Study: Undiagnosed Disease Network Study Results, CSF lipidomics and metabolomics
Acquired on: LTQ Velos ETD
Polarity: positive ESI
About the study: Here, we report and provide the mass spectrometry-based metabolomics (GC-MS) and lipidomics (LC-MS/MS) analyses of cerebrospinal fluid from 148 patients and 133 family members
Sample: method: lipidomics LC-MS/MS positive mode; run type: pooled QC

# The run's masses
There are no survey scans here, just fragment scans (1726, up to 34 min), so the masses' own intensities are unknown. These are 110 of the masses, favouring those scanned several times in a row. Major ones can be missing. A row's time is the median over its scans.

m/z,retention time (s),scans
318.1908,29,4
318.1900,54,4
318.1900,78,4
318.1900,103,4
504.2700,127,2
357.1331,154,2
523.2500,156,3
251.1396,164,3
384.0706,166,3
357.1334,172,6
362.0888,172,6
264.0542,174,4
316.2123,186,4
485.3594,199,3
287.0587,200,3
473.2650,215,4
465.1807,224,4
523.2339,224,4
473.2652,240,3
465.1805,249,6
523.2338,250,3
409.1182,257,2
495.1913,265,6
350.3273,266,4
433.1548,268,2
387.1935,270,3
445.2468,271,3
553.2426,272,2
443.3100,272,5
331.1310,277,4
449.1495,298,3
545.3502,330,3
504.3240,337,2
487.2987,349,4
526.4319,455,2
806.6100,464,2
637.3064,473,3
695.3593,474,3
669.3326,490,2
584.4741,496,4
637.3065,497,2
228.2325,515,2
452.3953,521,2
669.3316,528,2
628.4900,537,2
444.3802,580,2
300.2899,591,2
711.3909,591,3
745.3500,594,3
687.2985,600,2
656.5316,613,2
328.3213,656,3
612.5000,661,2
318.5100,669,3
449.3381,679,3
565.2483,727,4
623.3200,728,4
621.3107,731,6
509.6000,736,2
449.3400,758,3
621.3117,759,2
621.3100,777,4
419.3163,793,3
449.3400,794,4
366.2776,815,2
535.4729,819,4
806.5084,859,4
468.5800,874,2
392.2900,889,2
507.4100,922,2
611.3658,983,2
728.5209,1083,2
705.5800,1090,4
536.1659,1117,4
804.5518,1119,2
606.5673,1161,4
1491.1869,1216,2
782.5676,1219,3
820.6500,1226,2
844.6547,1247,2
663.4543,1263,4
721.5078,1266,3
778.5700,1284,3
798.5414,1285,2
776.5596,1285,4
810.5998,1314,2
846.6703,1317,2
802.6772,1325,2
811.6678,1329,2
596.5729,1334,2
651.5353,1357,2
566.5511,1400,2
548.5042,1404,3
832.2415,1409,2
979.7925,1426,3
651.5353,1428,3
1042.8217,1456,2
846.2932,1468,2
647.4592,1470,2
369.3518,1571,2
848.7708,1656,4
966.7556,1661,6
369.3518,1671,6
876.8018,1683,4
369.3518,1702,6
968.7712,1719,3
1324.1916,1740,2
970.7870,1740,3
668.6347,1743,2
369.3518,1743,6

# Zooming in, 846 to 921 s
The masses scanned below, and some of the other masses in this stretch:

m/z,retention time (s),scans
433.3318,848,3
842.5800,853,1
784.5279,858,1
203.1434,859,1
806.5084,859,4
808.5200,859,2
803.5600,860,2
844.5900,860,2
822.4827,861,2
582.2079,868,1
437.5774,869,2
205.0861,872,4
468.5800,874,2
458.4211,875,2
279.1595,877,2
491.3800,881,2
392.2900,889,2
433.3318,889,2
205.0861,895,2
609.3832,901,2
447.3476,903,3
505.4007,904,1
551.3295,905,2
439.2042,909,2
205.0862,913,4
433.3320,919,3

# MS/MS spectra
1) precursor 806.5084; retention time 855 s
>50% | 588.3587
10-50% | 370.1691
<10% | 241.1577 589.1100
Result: Ion C48H69N3NaO6+, likely [M+Na]+ of C48H69N3O6; structure open. (p = 0.75) Class: Benzene and substituted derivatives. This scan alone may not settle the call.

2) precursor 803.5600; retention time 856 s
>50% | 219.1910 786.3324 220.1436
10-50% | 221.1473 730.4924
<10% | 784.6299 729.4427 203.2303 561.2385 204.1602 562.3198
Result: Tentative composition C48H73N4O6+. What was isolated is the M+2 isotope of that ion.

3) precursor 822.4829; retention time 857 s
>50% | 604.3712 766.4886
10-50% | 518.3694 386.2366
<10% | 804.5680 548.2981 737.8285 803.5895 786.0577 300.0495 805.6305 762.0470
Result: Elutes with scan 1, and the two masses fit one molecule, C48H69N3O6, as [M+Na]+ there and [M+K]+ here. So this ion is probably C48H69KN3O6+.

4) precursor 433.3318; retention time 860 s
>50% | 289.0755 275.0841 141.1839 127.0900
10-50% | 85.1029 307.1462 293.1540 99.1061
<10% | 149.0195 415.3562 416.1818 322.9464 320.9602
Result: Tentative composition C27H45O4+. This scan alone may not settle the call. Much of the strong signal is not assigned to this ion.

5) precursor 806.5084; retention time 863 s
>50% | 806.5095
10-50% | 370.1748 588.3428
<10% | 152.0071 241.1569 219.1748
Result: [M+Na]+ of C48H69N3O6; a weak lead is CC(C)Cc1cc(Cn2c(=O)n(Cc3cc(CC(C)C)c(O)c(C(C)(C)C)c3)c(=O)n(Cc3cc(CC(C)C)c(O)c(C(C)(C)C)c3)c2=O)cc(C(C)(C)C)c1O or something close to it. (p = 0.51).
Fragment ions:
- m/z 806.5095 C48H69N3NaO6+ precursor
- m/z 370.1748 C18H25N3NaO4+
- m/z 241.1569 C15H22NaO+
- m/z 219.1748 C15H23O+
- m/z 152.0071 C3H3N3NaO3+

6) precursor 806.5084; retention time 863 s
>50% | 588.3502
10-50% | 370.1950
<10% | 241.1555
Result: Tentative composition C48H69N3NaO6+. This scan alone may not settle the call.

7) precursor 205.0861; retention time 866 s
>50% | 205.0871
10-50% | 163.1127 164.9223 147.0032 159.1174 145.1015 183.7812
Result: Tentative composition C12H13O3+. This scan alone may not settle the call.

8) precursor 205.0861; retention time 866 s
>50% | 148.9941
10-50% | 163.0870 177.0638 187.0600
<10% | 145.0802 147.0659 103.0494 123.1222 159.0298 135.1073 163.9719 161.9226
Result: Tentative composition C12H13O3+. This scan alone may not settle the call. Much of the strong signal is not assigned to this ion.

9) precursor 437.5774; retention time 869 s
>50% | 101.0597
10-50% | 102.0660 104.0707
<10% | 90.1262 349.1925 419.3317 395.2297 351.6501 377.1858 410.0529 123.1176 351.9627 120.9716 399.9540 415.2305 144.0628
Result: Low-mass fragments fit 104.0707 C4H10NO2+, 101.0597 C5H9O2+.

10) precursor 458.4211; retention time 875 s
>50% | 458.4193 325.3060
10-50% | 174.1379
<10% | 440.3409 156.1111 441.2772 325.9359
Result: Ion formula C27H56NO4+; adduct and structure open. This scan alone may not settle the call.

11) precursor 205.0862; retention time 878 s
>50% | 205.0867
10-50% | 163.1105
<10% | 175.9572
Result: Tentative composition C12H13O3+. This scan alone may not settle the call.

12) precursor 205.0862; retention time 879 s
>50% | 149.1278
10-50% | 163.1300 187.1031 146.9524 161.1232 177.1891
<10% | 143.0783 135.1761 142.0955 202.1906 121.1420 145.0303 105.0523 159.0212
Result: Tentative composition C12H13O3+. This scan alone may not settle the call. Much of the strong signal is not assigned to this ion.

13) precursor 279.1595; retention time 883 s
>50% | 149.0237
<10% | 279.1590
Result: Ion C16H23O4+, likely [M+H]+ of C16H22O4; structure open. (p = 0.77).
Fragment ions:
- m/z 279.1590 C16H23O4+ precursor
- m/z 149.0237 C8H5O3+
Possible structures for C16H22O4 [M+H]+ (probability):
- Dibutyl phthalate, CCCCOC(=O)c1ccccc1C(=O)OCCCC (0.27)
- Diisobutyl phthalate, CC(C)COC(=O)c1ccccc1C(=O)OCC(C)C (0.07)
- Octyl hydrogen phthalate, CCCCCCCCOC(=O)c1ccccc1C(=O)O (0.06)
- something else (0.60)

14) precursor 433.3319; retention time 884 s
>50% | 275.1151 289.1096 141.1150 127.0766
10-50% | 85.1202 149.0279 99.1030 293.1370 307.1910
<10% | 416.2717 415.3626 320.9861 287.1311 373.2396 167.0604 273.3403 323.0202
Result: Tentative composition C27H45O4+. This scan alone may not settle the call. Much of the strong signal is not assigned to this ion.

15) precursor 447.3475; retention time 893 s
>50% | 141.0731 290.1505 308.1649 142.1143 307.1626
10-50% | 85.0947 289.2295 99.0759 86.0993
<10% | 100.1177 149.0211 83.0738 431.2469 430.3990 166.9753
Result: Ion formula C28H47O4+; adduct and structure open. This scan alone may not settle the call. Much of the strong signal is not assigned to this ion.

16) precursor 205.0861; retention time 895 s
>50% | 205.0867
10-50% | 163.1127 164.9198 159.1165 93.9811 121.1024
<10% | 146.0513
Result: Tentative composition C12H13O3+. This scan alone may not settle the call.

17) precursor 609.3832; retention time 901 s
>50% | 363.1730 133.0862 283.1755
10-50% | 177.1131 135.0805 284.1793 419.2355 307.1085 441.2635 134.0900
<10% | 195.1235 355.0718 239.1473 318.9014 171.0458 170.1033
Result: Low-mass fragments fit 135.0805 C9H11O+, 133.0862 C6H13O3+.

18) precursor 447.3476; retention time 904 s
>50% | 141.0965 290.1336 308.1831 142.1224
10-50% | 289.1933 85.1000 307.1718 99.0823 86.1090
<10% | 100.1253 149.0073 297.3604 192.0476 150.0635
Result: Tentative composition C28H47O4+. This scan alone may not settle the call. Much of the strong signal is not assigned to this ion.

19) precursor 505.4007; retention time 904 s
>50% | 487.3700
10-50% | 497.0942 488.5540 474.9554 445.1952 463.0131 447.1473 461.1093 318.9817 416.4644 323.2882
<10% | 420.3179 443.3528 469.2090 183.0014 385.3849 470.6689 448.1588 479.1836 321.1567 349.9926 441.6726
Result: Tentative composition C30H53N2O4+. This scan alone may not settle the call.

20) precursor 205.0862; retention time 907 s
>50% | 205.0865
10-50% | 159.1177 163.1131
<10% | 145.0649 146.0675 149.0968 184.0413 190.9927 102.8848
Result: Tentative composition C12H13O3+. This scan alone may not settle the call.

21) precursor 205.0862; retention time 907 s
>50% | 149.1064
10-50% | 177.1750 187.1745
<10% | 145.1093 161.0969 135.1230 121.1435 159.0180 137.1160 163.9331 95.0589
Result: Tentative composition C12H13O3+. This scan alone may not settle the call. Much of the strong signal is not assigned to this ion.

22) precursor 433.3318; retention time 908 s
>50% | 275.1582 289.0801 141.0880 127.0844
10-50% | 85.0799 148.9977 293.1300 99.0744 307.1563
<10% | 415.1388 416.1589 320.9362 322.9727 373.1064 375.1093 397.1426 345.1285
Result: Tentative composition C27H45O4+. This scan alone may not settle the call. Much of the strong signal is not assigned to this ion.

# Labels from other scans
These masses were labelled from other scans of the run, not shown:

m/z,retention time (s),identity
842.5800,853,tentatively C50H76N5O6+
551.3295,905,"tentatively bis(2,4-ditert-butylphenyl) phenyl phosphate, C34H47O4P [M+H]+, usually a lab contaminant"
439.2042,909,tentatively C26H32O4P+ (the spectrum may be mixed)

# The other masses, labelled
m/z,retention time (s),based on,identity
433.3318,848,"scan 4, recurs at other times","tentatively C27H45O4+ (the spectrum may be mixed) (perhaps background, or a peak's tail)"
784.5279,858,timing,"probably [M+H]+ of the molecule that gives 806.5084 (C48H69N3O6), usually a lab contaminant"
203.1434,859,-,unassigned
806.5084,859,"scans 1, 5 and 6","tentatively CC(C)Cc1cc(Cn2c(=O)n(Cc3cc(CC(C)C)c(O)c(C(C)(C)C)c3)c(=O)n(Cc3cc(CC(C)C)c(O)c(C(C)(C)C)c3)c2=O)cc(C(C)(C)C)c1O or an isomer, C48H69N3O6 [M+Na]+, usually a lab contaminant"
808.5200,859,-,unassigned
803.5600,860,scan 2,perhaps an isotope peak of C48H73N4O6+
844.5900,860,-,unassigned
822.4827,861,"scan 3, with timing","probably [M+K]+ of the molecule that gives 806.5084 (C48H69N3O6), usually a lab contaminant"
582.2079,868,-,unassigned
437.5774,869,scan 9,unassigned
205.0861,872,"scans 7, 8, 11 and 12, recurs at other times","tentatively C12H13O3+ (perhaps background, or a peak's tail)"
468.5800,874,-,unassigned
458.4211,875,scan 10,probably C27H56NO4+
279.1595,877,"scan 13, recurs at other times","probably C16H22O4 [M+H]+ (perhaps background, or a peak's tail)"
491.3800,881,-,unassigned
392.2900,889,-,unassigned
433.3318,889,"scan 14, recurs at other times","tentatively C27H45O4+ (the spectrum may be mixed) (perhaps background, or a peak's tail)"
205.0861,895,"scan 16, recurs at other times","tentatively C12H13O3+ (perhaps background, or a peak's tail)"
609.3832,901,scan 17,unassigned
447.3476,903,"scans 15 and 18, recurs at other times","probably C28H47O4+ (the spectrum may be mixed) (perhaps background, or a peak's tail)"
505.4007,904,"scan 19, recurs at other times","tentatively C30H53N2O4+ (perhaps background, or a peak's tail)"
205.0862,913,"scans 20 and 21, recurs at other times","tentatively C12H13O3+ (perhaps background, or a peak's tail)"
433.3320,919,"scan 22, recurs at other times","tentatively C27H45O4+ (the spectrum may be mixed) (perhaps background, or a peak's tail)"

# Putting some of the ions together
- At 859 s, 3 masses probably come from one molecule, tentatively CC(C)Cc1cc(Cn2c(=O)n(Cc3cc(CC(C)C)c(O)c(C(C)(C)C)c3)c(=O)n(Cc3cc(CC(C)C)c(O)c(C(C)(C)C)c3)c2=O)cc(C(C)(C)C)c1O or an isomer (C48H69N3O6), usually a lab contaminant: 806.5084 [M+Na]+, 784.5279 [M+H]+ and 822.4827 [M+K]+.